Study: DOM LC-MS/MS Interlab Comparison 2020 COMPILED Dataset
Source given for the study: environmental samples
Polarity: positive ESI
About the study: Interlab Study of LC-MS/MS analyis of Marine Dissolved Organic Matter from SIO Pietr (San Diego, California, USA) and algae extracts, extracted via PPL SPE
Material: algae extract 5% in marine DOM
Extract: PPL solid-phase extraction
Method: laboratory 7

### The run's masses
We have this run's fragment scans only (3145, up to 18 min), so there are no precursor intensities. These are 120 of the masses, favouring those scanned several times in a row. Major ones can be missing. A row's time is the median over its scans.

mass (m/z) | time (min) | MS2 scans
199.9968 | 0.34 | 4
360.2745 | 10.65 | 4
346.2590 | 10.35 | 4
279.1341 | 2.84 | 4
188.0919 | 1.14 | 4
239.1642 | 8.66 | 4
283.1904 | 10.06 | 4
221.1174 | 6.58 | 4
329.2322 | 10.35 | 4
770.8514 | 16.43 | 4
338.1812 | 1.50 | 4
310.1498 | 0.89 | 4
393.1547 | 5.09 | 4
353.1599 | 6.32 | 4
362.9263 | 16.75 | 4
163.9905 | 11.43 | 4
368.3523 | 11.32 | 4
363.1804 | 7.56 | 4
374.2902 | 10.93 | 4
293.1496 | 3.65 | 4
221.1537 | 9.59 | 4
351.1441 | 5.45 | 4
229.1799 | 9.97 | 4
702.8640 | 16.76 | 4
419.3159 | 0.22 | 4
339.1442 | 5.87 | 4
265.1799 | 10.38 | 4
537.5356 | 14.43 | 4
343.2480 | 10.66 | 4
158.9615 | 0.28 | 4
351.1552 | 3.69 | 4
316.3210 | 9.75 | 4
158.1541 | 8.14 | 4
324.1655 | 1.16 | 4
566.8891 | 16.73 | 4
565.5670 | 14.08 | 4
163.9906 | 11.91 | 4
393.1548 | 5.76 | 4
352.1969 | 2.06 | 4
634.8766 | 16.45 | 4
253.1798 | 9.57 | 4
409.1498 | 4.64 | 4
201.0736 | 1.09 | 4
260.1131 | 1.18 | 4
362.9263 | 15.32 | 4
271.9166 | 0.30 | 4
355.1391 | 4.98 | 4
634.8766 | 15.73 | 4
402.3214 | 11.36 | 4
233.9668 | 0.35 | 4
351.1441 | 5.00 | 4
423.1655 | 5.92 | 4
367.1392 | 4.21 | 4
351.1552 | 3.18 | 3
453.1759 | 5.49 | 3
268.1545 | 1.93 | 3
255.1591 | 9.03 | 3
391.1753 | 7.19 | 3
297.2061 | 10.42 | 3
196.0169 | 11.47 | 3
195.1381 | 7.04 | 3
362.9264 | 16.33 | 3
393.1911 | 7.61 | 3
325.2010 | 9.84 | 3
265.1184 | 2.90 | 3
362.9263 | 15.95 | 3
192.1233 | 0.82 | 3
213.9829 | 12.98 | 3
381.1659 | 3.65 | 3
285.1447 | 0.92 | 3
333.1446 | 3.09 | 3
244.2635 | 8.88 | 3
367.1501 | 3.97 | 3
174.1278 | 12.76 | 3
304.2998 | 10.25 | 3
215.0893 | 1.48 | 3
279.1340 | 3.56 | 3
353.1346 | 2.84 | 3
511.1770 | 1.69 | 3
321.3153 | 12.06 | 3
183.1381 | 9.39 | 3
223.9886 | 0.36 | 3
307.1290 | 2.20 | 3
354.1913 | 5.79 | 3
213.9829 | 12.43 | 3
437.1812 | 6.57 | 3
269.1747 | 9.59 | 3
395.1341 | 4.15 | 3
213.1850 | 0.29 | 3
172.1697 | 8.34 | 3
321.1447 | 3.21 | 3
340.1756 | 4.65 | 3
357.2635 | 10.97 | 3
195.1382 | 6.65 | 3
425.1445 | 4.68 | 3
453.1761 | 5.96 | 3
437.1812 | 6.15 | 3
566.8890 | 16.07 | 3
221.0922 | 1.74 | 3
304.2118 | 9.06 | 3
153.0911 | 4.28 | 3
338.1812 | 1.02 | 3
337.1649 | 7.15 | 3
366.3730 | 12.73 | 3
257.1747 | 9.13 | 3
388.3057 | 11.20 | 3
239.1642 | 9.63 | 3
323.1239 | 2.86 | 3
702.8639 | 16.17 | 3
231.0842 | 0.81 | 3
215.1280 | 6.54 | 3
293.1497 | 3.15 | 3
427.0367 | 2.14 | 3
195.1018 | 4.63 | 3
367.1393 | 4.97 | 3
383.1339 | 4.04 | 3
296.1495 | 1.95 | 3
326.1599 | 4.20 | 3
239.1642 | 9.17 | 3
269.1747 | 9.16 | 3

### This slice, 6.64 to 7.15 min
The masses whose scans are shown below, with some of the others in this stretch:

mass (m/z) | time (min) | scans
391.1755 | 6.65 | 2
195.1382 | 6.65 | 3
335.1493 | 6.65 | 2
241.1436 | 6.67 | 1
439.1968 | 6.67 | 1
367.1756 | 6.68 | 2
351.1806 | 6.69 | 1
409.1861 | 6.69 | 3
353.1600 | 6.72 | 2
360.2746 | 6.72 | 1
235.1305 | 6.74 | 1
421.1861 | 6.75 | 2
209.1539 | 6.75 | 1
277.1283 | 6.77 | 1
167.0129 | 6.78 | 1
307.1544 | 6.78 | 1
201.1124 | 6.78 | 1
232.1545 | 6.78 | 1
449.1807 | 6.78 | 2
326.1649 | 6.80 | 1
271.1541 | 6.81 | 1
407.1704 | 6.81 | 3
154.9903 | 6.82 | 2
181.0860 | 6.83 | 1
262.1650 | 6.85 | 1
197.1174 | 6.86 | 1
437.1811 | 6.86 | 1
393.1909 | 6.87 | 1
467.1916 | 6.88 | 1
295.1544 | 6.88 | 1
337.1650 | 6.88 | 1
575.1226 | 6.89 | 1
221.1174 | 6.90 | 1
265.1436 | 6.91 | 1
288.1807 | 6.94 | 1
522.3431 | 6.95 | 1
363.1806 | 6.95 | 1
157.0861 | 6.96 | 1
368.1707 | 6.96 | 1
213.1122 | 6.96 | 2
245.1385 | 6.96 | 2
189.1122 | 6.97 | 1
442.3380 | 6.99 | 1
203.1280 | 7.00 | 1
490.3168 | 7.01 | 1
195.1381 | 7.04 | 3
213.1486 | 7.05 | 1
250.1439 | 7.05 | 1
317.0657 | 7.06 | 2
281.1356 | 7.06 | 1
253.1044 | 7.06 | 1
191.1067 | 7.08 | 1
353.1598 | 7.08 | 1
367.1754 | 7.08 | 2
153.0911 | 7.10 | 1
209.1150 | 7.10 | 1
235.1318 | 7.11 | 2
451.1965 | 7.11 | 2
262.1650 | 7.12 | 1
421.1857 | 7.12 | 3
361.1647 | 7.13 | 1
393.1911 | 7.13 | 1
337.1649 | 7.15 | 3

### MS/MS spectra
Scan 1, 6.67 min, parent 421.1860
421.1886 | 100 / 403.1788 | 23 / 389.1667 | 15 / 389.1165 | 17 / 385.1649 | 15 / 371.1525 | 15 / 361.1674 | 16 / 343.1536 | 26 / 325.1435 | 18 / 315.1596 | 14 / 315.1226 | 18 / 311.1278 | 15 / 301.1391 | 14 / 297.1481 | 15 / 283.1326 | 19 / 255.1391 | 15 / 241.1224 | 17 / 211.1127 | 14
Likely formula C22H28O8 ([M+H]+, ion C22H29O8+). Estimated probability 0.88.
Assigned peaks:
  m/z 211.1127 C15H15O+
  m/z 241.1224 C16H17O2+ loss of C6H12O6
  m/z 255.1391 C17H19O2+ loss of C5H10O6
  m/z 311.1278 C19H19O4+
  m/z 315.1596 C19H23O4+ loss of C3H6O4
  m/z 325.1435 C20H21O4+
  m/z 385.1649 C22H25O6+ loss of 2 H2O
  m/z 421.1886 precursor

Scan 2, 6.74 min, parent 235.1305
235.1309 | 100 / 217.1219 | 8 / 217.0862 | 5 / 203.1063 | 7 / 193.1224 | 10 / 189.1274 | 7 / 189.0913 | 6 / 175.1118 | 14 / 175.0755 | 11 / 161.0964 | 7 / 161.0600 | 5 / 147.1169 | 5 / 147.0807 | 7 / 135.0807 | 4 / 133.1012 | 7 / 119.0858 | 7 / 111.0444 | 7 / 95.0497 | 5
Likely formula C12H20O3 ([M+Na]+, ion C12H20NaO3+). A better scan would help confirm this. Estimated probability 0.81.
Assigned peaks:
  m/z 95.0497 C6H7O+ loss of C6H13NaO2
  m/z 111.0444 C6H7O2+ loss of C6H13NaO
  m/z 119.0858 C9H11+
  m/z 133.1012 C10H13+
  m/z 135.0807 C9H11O+
  m/z 147.0807 C10H11O+
  m/z 147.1169 C11H15+
  m/z 161.0964 C11H13O+
  m/z 175.1118 C12H15O+
  m/z 193.1224 C12H17O2+
  m/z 235.1309 precursor

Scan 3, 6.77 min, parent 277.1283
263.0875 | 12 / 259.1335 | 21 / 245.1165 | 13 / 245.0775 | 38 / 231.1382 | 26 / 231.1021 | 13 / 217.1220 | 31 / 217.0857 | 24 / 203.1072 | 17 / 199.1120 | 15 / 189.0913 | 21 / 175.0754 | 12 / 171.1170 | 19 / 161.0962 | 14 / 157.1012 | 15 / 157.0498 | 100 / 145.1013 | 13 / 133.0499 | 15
[M+H]+ of C12H20O7; a weak lead is Triethyl citrate, CCOC(=O)CC(O)(CC(=O)OCC)C(=O)OCC or something close to it.

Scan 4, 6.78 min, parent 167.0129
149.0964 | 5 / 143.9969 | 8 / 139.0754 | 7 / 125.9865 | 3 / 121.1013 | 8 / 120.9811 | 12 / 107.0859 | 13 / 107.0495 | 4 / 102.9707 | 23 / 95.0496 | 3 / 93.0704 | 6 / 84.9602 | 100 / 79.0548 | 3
Likely inorganic or metal-containing ion. Estimated probability 0.80.

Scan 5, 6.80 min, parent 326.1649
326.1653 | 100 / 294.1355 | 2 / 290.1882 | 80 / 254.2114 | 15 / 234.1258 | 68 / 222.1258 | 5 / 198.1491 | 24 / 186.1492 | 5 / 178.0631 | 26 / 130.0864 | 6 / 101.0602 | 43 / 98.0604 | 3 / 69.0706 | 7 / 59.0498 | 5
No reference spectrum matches. Tentative formulas, best first: C14H30ClNO3P+ 0.10. Neutral losses: HCl to 290.1882. By mass alone: 130.0864 C6H12NO2+, 101.0602 C5H9O2+, 69.0706 C5H9+.

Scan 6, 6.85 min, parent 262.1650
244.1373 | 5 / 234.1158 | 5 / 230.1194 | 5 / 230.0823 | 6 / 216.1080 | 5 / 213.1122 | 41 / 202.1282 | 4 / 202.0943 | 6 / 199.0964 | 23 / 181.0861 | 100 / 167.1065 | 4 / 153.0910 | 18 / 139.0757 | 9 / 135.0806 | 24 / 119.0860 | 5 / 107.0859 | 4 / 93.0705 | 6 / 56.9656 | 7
Likely formula C12H20O5 ([M+NH4]+, ion C12H24NO5+). Estimated probability 0.94.
Assigned peaks:
  m/z 93.0705 C7H9+
  m/z 119.0860 C9H11+
  m/z 135.0806 C9H11O+
  m/z 139.0757 C8H11O2+
  m/z 153.0910 C9H13O2+
  m/z 167.1065 C10H15O2+
  m/z 181.0861 C10H13O3+
  m/z 199.0964 C10H15O4+
  m/z 213.1122 C11H17O4+

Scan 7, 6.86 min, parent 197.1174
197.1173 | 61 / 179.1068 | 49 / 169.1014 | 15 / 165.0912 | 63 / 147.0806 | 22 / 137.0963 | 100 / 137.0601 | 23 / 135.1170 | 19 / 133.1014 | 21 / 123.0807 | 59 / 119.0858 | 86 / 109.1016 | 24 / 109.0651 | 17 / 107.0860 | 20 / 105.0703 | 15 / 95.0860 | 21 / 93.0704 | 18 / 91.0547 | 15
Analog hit: Methyl jasmonate | CCC=CCC1C(=O)CCC1CC(=O)OC | [M+H]+ | delta -28.0313 | -C2H4. Likely C11H16O3, observed as [M+H]+. The formula is firmer than the structure.
Assigned peaks:
  m/z 91.0547 C7H7+ loss of C4H10O3
  m/z 93.0704 C7H9+ loss of C4H8O3
  m/z 95.0860 C7H11+ loss of C4H6O3
  m/z 105.0703 C8H9+ loss of C3H8O3
  m/z 107.0860 C8H11+ loss of C3H6O3
  m/z 109.0651 C7H9O+ loss of C4H8O2
  m/z 109.1016 C8H13+ loss of C3H4O3
  m/z 119.0858 C9H11+ loss of C2H6O3
  m/z 123.0807 C8H11O+ loss of C3H6O2
  m/z 133.1014 C10H13+ loss of CH2O2 + H2O
  m/z 137.0601 C8H9O2+ loss of C3H8O
  m/z 137.0963 C9H13O+ loss of C2H4O2
  m/z 147.0806 C10H11O+
  m/z 165.0912 C10H13O2+ loss of CH4O
  m/z 179.1068 C11H15O2+ loss of H2O
  m/z 197.1173 precursor

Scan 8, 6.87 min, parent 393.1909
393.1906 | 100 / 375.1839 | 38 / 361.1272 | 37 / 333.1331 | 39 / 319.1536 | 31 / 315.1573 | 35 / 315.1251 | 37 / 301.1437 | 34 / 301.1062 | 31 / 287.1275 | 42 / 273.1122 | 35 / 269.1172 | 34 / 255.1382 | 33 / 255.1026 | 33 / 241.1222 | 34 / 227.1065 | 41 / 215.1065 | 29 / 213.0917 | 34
Ion formula C21H29O7+; adduct and structure open.

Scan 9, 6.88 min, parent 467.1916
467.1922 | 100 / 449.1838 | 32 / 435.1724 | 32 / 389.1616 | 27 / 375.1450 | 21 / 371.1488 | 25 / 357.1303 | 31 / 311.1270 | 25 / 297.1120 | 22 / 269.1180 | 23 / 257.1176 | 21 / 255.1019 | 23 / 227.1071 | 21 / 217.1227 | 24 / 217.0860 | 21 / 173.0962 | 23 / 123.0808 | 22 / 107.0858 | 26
Ion formula probably C23H31O10+. Estimated probability 0.89.
Assigned peaks:
  m/z 107.0858 C8H11+
  m/z 123.0808 C8H11O+
  m/z 173.0962 C12H13O+
  m/z 217.0860 C13H13O3+
  m/z 217.1227 C14H17O2+
  m/z 227.1071 C15H15O2+
  m/z 255.1019 C16H15O3+
  m/z 257.1176 C16H17O3+
  m/z 269.1180 C17H17O3+ loss of C6H14O7
  m/z 375.1450 C20H23O7+ loss of C3H8O3
  m/z 389.1616 C21H25O7+ loss of C2H6O3
  m/z 467.1922 precursor

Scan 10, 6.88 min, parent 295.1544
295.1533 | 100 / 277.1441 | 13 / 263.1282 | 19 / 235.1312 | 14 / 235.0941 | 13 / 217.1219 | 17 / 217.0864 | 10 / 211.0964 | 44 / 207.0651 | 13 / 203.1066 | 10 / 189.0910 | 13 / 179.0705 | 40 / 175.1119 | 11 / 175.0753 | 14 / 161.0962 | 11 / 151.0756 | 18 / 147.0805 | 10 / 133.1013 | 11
Likely formula C16H22O5 ([M+H]+, ion C16H23O5+). Estimated probability 0.78.
Assigned peaks:
  m/z 133.1013 C10H13+ loss of C6H10O5
  m/z 147.0805 C10H11O+ loss of C6H12O4
  m/z 151.0756 C9H11O2+ loss of C7H12O3
  m/z 161.0962 C11H13O+ loss of C5H10O4
  m/z 175.0753 C11H11O2+ loss of C5H12O3
  m/z 175.1119 C12H15O+ loss of C4H8O4
  m/z 179.0705 C10H11O3+ loss of C6H12O2
  m/z 189.0910 C12H13O2+ loss of C4H10O3
  m/z 203.1066 C13H15O2+ loss of C3H8O3
  m/z 207.0651 C11H11O4+ loss of C5H12O
  m/z 211.0964 C11H15O4+ loss of C5H8O
  m/z 217.0864 C13H13O3+
  m/z 263.1282 C15H19O4+ loss of CH4O
  m/z 277.1441 C16H21O4+ loss of H2O
  m/z 295.1533 precursor

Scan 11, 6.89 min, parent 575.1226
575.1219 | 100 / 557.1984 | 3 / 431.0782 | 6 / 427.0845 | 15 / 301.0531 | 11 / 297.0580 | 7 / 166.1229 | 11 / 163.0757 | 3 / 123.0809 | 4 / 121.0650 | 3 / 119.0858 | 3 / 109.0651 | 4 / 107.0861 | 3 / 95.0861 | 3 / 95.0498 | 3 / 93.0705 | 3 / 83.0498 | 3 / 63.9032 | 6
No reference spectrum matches. No formula scored well. By mass alone: 166.1229 C10H16NO+, 123.0809 C8H11O+, 121.0650 C8H9O+, 119.0858 C9H11+, 109.0651 C7H9O+, 107.0861 C8H11+, 95.0861 C7H11+, 95.0498 C6H7O+, 93.0705 C7H9+, 83.0498 C5H7O+.

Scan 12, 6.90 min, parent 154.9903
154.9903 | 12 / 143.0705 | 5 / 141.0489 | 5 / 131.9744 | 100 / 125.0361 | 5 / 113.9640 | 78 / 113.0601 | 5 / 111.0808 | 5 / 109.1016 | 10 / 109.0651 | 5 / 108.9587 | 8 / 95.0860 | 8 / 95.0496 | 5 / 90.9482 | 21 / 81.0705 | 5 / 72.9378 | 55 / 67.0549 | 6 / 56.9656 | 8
Likely inorganic or metal-containing ion. Estimated probability 0.80.

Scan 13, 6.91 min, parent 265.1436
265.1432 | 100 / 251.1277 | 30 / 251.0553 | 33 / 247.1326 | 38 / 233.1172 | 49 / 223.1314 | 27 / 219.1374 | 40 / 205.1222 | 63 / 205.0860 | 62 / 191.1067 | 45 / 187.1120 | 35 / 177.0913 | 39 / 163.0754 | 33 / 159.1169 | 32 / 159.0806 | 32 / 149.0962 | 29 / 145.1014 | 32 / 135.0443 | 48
Ion formula C15H21O4+; adduct and structure open. Estimated probability 1.00.
Assigned peaks:
  m/z 135.0443 C8H7O2+ loss of C7H14O2
  m/z 145.1014 C11H13+ loss of C4H8O4
  m/z 149.0962 C10H13O+ loss of C5H8O3
  m/z 159.0806 C11H11O+ loss of C4H10O3
  m/z 159.1169 C12H15+ loss of C3H6O4
  m/z 163.0754 C10H11O2+ loss of C5H10O2
  m/z 177.0913 C11H13O2+ loss of C4H8O2
  m/z 187.1120 C13H15O+ loss of C2H6O3
  m/z 191.1067 C12H15O2+ loss of C3H6O2
  m/z 205.0860 C12H13O3+ loss of C3H8O
  m/z 205.1222 C13H17O2+ loss of C2H4O2
  m/z 233.1172 C14H17O3+ loss of CH4O
  m/z 251.1277 C14H19O4+ loss of CH2
  m/z 265.1432 precursor

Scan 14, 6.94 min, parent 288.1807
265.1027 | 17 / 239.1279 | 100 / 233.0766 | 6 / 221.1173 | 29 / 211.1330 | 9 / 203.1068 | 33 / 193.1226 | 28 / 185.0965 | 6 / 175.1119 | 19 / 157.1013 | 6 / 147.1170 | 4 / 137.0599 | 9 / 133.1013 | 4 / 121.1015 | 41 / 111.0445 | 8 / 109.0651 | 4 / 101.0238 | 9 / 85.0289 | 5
Likely formula C14H22O5 ([M+NH4]+, ion C14H26NO5+). Estimated probability 0.96.
Assigned peaks:
  m/z 85.0289 C4H5O2+
  m/z 101.0238 C4H5O3+ loss of C10H21NO2
  m/z 111.0445 C6H7O2+ loss of C8H19NO3
  m/z 121.1015 C9H13+ loss of C5H13NO5
  m/z 133.1013 C10H13+
  m/z 137.0599 C8H9O2+
  m/z 147.1170 C11H15+
  m/z 157.1013 C12H13+
  m/z 175.1119 C12H15O+
  m/z 185.0965 C13H13O+
  m/z 193.1226 C12H17O2+
  m/z 203.1068 C13H15O2+
  m/z 211.1330 C12H19O3+ loss of C2H7NO2
  m/z 221.1173 C13H17O3+
  m/z 239.1279 C13H19O4+

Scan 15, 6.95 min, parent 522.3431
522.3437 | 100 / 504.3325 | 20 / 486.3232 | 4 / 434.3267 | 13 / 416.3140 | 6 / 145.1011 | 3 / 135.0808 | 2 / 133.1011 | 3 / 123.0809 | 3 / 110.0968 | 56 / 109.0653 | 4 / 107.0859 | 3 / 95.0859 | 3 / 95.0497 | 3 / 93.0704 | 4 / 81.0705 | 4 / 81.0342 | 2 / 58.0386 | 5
Ion formula C29H48NO7+; adduct and structure open. Estimated probability 0.99.
Assigned peaks:
  m/z 81.0342 C5H5O+
  m/z 81.0705 C6H9+
  m/z 93.0704 C7H9+
  m/z 95.0497 C6H7O+
  m/z 95.0859 C7H11+
  m/z 107.0859 C8H11+
  m/z 109.0653 C7H9O+
  m/z 110.0968 C7H12N+
  m/z 123.0809 C8H11O+
  m/z 133.1011 C10H13+
  m/z 135.0808 C9H11O+
  m/z 145.1011 C11H13+
  m/z 434.3267 C26H44NO4+ loss of C3H4O3
  m/z 486.3232 C29H44NO5+ loss of 2 H2O
  m/z 504.3325 C29H46NO6+ loss of H2O
  m/z 522.3437 precursor

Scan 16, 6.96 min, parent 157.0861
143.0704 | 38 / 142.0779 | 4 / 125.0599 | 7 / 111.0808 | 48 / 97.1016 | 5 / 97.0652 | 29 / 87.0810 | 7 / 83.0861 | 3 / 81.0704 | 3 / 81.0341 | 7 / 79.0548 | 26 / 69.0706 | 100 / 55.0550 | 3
Ion formula C8H13O3+; adduct and structure open. Estimated probability 1.00.
Assigned peaks:
  m/z 69.0706 C5H9+ loss of C3H4O3
  m/z 79.0548 C6H7+ loss of C2H6O3
  m/z 81.0341 C5H5O+ loss of C3H8O2
  m/z 87.0810 C5H11O+ loss of C3H2O2
  m/z 97.0652 C6H9O+ loss of C2H4O2
  m/z 111.0808 C7H11O+ loss of CH2O2
  m/z 125.0599 C7H9O2+ loss of CH4O
  m/z 143.0704 C7H11O3+ loss of CH2

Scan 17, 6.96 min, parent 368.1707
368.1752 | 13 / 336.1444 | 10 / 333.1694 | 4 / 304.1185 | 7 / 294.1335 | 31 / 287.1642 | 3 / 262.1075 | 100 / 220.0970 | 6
Ion formula C18H26NO7+; adduct and structure open. Estimated probability 1.00.
Assigned peaks:
  m/z 220.0970 C12H14NO3+ loss of C6H12O4
  m/z 262.1075 C14H16NO4+ loss of C4H10O3
  m/z 304.1185 C16H18NO5+
  m/z 336.1444 C17H22NO6+ loss of CH4O
  m/z 368.1752 precursor

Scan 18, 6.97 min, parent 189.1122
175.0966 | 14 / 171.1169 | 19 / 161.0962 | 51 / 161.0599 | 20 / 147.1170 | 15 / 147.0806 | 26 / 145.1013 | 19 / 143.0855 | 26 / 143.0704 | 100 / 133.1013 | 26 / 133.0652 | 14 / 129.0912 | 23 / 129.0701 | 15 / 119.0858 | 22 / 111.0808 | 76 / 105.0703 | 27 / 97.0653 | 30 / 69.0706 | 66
Likely formula C9H16O4 ([M+H]+, ion C9H17O4+). Estimated probability 0.93.
Assigned peaks:
  m/z 69.0706 C5H9+ loss of C4H8O4
  m/z 97.0653 C6H9O+ loss of C3H8O3
  m/z 105.0703 C8H9+
  m/z 111.0808 C7H11O+ loss of C2H6O3
  m/z 129.0912 C7H13O2+ loss of C2H4O2
  m/z 143.0704 C7H11O3+ loss of C2H6O
  m/z 175.0966 C8H15O4+ loss of CH2

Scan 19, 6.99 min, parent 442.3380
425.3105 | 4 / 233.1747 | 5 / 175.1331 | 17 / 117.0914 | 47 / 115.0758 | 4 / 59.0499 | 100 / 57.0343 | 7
[M+NH4]+ of C21H44O8, probably PPG (7), CC(O)COC(C)COC(C)COC(C)COC(C)COC(C)COC(C)CO. Estimated probability 0.85.
Structure candidates for C21H44O8 [M+NH4]+, most likely first:
  PPG (7), CC(O)COC(C)COC(C)COC(C)COC(C)COC(C)COC(C)CO, p=85%
  CC(O)COCC(C)OCC(C)OCC(C)OCC(C)OCC(C)OCC(C)O, p=3%
  not listed, p=12%
Assigned peaks:
  m/z 57.0343 C3H5O+
  m/z 59.0499 C3H7O+
  m/z 117.0914 C6H13O2+
  m/z 175.1331 C9H19O3+
  m/z 233.1747 C12H25O4+

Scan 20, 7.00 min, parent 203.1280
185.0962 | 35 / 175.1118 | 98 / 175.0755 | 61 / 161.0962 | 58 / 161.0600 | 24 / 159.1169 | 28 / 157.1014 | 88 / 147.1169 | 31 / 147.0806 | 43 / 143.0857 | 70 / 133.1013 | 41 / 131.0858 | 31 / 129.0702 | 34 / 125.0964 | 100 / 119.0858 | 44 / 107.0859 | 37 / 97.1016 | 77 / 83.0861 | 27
Likely formula C10H18O4 ([M+H]+, ion C10H19O4+).

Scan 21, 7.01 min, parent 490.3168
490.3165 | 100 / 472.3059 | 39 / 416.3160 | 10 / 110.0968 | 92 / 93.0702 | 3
Ion formula C28H44NO6+; adduct and structure open. Estimated probability 1.00.
Assigned peaks:
  m/z 110.0968 C7H12N+
  m/z 416.3160 C26H42NO3+ loss of C2H2O3
  m/z 472.3059 C28H42NO5+ loss of H2O
  m/z 490.3165 precursor

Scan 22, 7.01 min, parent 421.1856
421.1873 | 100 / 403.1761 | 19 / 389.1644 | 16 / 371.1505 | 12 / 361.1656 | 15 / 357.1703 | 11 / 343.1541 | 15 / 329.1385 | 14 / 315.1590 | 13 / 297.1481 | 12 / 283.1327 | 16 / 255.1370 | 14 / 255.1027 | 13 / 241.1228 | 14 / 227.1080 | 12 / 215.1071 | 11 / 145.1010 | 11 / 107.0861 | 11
Likely formula C22H28O8 ([M+H]+, ion C22H29O8+). Estimated probability 0.88.
Assigned peaks:
  m/z 107.0861 C8H11+
  m/z 145.1010 C11H13+
  m/z 215.1071 C14H15O2+
  m/z 227.1080 C15H15O2+ loss of C7H14O6
  m/z 241.1228 C16H17O2+ loss of C6H12O6
  m/z 255.1027 C16H15O3+ loss of C6H14O5
  m/z 329.1385 C19H21O5+ loss of C3H8O3
  m/z 343.1541 C20H23O5+ loss of C2H6O3
  m/z 357.1703 C21H25O5+ loss of CH2O2 + H2O
  m/z 361.1656 C20H25O6+ loss of C2H4O2
  m/z 371.1505 C21H23O6+
  m/z 403.1761 C22H27O7+ loss of H2O
  m/z 421.1873 precursor

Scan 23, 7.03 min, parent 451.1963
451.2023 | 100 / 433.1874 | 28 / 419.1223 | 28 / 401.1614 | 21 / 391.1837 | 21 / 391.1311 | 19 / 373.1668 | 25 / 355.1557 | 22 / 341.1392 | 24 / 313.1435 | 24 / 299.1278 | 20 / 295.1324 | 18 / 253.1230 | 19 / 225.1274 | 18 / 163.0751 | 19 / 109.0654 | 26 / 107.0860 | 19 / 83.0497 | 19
Likely formula C23H30O9 ([M+H]+, ion C23H31O9+). Estimated probability 0.72.
Assigned peaks:
  m/z 83.0497 C5H7O+
  m/z 107.0860 C8H11+
  m/z 109.0654 C7H9O+
  m/z 163.0751 C10H11O2+
  m/z 225.1274 C16H17O+
  m/z 253.1230 C17H17O2+ loss of C6H14O7
  m/z 299.1278 C18H19O4+ loss of C5H12O5
  m/z 313.1435 C19H21O4+ loss of C4H10O5
  m/z 341.1392 C20H21O5+
  m/z 355.1557 C21H23O5+
  m/z 373.1668 C21H25O6+ loss of C2H6O3
  m/z 401.1614 C22H25O7+
  m/z 433.1874 C23H29O8+ loss of H2O
  m/z 451.2023 precursor

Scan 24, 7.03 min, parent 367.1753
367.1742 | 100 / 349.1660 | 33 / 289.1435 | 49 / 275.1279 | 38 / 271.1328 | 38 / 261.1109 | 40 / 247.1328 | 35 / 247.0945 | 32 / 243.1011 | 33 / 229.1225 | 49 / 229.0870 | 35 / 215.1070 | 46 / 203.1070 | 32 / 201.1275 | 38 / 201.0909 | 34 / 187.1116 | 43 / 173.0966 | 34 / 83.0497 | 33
Ion formula C19H27O7+; adduct and structure open. Estimated probability 1.00.
Assigned peaks:
  m/z 83.0497 C5H7O+
  m/z 173.0966 C12H13O+ loss of C7H14O6
  m/z 187.1116 C13H15O+ loss of C6H12O6
  m/z 201.0909 C13H13O2+ loss of C6H14O5
  m/z 201.1275 C14H17O+ loss of C5H10O6
  m/z 203.1070 C13H15O2+ loss of C6H12O5
  m/z 215.1070 C14H15O2+ loss of C5H12O5
  m/z 229.1225 C15H17O2+ loss of C4H10O5
  m/z 247.1328 C15H19O3+ loss of C4H8O4
  m/z 275.1279 C16H19O4+ loss of C3H8O3
  m/z 289.1435 C17H21O4+ loss of C2H6O3
  m/z 349.1660 C19H25O6+ loss of H2O
  m/z 367.1742 precursor

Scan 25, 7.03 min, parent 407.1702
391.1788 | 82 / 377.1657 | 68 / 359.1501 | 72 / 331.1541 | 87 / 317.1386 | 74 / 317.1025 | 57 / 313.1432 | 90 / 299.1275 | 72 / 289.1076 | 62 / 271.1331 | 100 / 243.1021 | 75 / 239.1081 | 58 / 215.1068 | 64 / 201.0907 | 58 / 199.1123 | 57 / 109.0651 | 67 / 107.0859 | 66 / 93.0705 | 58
Ion formula probably C21H27O8+. Estimated probability 0.88.
Assigned peaks:
  m/z 93.0705 C7H9+
  m/z 107.0859 C8H11+
  m/z 109.0651 C7H9O+
  m/z 199.1123 C14H15O+
  m/z 201.0907 C13H13O2+
  m/z 215.1068 C14H15O2+ loss of C7H12O6
  m/z 239.1081 C16H15O2+ loss of C5H12O6
  m/z 243.1021 C15H15O3+ loss of C6H12O5
  m/z 271.1331 C17H19O3+ loss of C4H8O5
  m/z 289.1076 C16H17O5+ loss of C5H10O3
  m/z 317.1025 C17H17O6+ loss of C4H10O2
  m/z 317.1386 C18H21O5+ loss of C3H6O3
  m/z 331.1541 C19H23O5+ loss of C2H4O3
  m/z 359.1501 C20H23O6+ loss of CH4O2

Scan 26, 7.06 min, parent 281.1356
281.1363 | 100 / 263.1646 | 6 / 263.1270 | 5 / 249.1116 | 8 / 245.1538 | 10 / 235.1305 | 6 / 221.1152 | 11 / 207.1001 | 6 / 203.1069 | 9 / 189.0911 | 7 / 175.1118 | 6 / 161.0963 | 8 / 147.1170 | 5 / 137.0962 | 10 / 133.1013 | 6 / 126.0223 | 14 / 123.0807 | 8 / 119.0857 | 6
Ion formula probably C13H22NaO5+. This ion alone may not settle the call. Estimated probability 0.75.
Assigned peaks:
  m/z 119.0857 C9H11+
  m/z 123.0807 C8H11O+ loss of C5H11NaO4
  m/z 133.1013 C10H13+
  m/z 137.0962 C9H13O+ loss of C4H9NaO4
  m/z 147.1170 C11H15+
  m/z 161.0963 C11H13O+
  m/z 175.1118 C12H15O+
  m/z 189.0911 C12H13O2+
  m/z 203.1069 C13H15O2+
  m/z 207.1001 C10H16NaO3+ loss of C3H6O2
  m/z 221.1152 C11H18NaO3+ loss of C2H4O2
  m/z 235.1305 C12H20NaO3+ loss of CH2O2
  m/z 263.1270 C13H20NaO4+ loss of H2O
  m/z 281.1363 precursor

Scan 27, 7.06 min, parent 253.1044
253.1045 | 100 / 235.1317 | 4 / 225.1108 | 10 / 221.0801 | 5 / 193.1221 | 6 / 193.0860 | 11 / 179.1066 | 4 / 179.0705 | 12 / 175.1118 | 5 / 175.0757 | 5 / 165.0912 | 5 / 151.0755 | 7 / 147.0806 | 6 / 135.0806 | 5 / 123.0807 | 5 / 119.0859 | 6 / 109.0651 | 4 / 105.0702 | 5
Likely formula C11H18O5 ([M+Na]+, ion C11H18NaO5+). A better scan would help confirm this. Estimated probability 0.74.
Assigned peaks:
  m/z 105.0702 C8H9+
  m/z 109.0651 C7H9O+ loss of C4H9NaO4
  m/z 119.0859 C9H11+
  m/z 123.0807 C8H11O+ loss of C3H7NaO4
  m/z 135.0806 C9H11O+
  m/z 147.0806 C10H11O+
  m/z 151.0755 C9H11O2+
  m/z 165.0912 C10H13O2+
  m/z 175.0757 C11H11O2+
  m/z 179.0705 C10H11O3+
  m/z 179.1066 C11H15O2+
  m/z 193.0860 C11H13O3+
  m/z 221.0801 C10H14NaO4+ loss of CH4O
  m/z 225.1108 C10H18NaO4+ loss of CO
  m/z 253.1045 precursor

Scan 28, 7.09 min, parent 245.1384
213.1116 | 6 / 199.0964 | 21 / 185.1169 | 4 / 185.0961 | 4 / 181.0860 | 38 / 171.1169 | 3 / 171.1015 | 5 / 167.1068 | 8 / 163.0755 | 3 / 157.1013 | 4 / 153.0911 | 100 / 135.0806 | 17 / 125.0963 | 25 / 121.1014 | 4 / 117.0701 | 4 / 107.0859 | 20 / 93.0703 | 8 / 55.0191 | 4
[M+H]+ of C12H20O5; a weak lead is dimethyl 4-oxodecanedioate, COC(=O)CCCCCC(=O)CCC(=O)OC or something close to it. Estimated probability 0.52.
Structure candidates for C12H20O5 [M+H]+, most likely first:
  dimethyl 4-oxodecanedioate, COC(=O)CCCCCC(=O)CCC(=O)OC, p=38%
  dimethyl 5-oxodecanedioate, COC(=O)CCCCC(=O)CCCC(=O)OC, p=4%
  dimethyl 2-(3-oxobutyl)hexanedioate, COC(=O)CCCC(CCC(C)=O)C(=O)OC, p=3%
  not listed, p=55%
Assigned peaks:
  m/z 93.0703 C7H9+ loss of C5H12O5
  m/z 107.0859 C8H11+ loss of C4H10O5
  m/z 121.1014 C9H13+ loss of C3H8O5
  m/z 125.0963 C8H13O+ loss of C4H8O4
  m/z 135.0806 C9H11O+
  m/z 153.0911 C9H13O2+ loss of C3H8O3
  m/z 167.1068 C10H15O2+ loss of C2H6O3
  m/z 171.1015 C9H15O3+ loss of C3H6O2
  m/z 181.0860 C10H13O3+
  m/z 185.1169 C10H17O3+ loss of C2H4O2
  m/z 199.0964 C10H15O4+ loss of C2H6O

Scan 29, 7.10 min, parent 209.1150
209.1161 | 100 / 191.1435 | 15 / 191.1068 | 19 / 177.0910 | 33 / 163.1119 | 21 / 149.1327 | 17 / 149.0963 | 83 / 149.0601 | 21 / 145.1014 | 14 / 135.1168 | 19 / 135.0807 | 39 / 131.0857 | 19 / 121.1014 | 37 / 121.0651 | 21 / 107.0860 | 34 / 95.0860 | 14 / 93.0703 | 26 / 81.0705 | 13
Likely formula C10H18O3 ([M+Na]+, ion C10H18NaO3+). Estimated probability 0.73.
Assigned peaks:
  m/z 81.0705 C6H9+ loss of C4H9NaO3
  m/z 93.0703 C7H9+
  m/z 95.0860 C7H11+ loss of C3H7NaO3
  m/z 107.0860 C8H11+
  m/z 121.0651 C8H9O+
  m/z 121.1014 C9H13+
  m/z 131.0857 C10H11+
  m/z 135.0807 C9H11O+
  m/z 135.1168 C10H15+
  m/z 149.0963 C10H13O+
  m/z 209.1161 precursor

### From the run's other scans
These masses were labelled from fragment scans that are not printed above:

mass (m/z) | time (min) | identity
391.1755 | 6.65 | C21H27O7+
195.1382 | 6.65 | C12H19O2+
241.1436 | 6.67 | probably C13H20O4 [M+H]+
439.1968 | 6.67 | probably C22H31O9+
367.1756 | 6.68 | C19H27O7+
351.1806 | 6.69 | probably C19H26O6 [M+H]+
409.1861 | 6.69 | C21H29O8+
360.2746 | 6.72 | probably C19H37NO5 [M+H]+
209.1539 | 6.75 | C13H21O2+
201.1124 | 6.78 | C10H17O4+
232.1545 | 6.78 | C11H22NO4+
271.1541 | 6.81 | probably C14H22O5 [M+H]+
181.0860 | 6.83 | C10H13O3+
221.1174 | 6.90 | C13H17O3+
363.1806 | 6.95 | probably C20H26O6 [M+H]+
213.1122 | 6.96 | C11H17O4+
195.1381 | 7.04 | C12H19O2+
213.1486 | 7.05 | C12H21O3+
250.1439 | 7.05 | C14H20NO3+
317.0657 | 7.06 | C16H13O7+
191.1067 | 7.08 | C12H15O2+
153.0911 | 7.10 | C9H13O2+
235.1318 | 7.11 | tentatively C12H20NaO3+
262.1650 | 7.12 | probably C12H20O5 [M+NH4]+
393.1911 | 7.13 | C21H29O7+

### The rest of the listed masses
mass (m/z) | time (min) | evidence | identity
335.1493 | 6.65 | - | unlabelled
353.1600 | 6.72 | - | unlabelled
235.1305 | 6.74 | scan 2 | probably C12H20O3 [M+Na]+
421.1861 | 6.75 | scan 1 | probably C22H28O8 [M+H]+
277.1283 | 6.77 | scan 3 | tentatively Triethyl citrate or an isomer, C12H20O7 [M+H]+, usually a lab contaminant
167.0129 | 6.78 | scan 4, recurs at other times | probably an inorganic or metal-containing ion (perhaps background, or a peak's tail)
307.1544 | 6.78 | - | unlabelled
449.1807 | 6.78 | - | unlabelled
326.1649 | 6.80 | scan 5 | unlabelled
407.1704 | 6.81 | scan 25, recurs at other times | tentatively C21H27O8+ (perhaps background, or a peak's tail)
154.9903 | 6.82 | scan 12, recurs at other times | probably an inorganic or metal-containing ion (perhaps background, or a peak's tail)
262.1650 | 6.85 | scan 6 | probably C12H20O5 [M+NH4]+
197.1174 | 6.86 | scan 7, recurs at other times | probably C11H16O3 [M+H]+ (perhaps background, or a peak's tail)
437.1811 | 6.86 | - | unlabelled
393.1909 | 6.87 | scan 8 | probably C21H29O7+
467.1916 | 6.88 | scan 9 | tentatively C23H31O10+
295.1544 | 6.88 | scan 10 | probably C16H22O5 [M+H]+
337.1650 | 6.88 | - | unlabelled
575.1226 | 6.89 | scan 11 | unlabelled
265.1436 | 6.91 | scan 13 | C15H21O4+
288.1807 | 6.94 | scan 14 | probably C14H22O5 [M+NH4]+
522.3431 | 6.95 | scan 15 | C29H48NO7+
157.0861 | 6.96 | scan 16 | C8H13O3+
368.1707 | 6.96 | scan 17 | C18H26NO7+
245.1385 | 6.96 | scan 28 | tentatively dimethyl 4-oxodecanedioate or an isomer, C12H20O5 [M+H]+
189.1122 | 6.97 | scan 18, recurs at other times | probably C9H16O4 [M+H]+ (perhaps background, or a peak's tail)
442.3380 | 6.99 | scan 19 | likely PPG (7), C21H44O8 [M+NH4]+, usually a lab contaminant
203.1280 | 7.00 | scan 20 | probably C10H18O4 [M+H]+
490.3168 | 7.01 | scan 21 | C28H44NO6+
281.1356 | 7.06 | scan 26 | tentatively C13H22NaO5+
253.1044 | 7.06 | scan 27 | probably C11H18O5 [M+Na]+
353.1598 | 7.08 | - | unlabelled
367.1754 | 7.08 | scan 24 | C19H27O7+
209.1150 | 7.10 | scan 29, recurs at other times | probably C10H18O3 [M+Na]+ (perhaps background, or a peak's tail)
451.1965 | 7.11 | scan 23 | probably C23H30O9 [M+H]+
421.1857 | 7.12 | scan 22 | probably C22H28O8 [M+H]+
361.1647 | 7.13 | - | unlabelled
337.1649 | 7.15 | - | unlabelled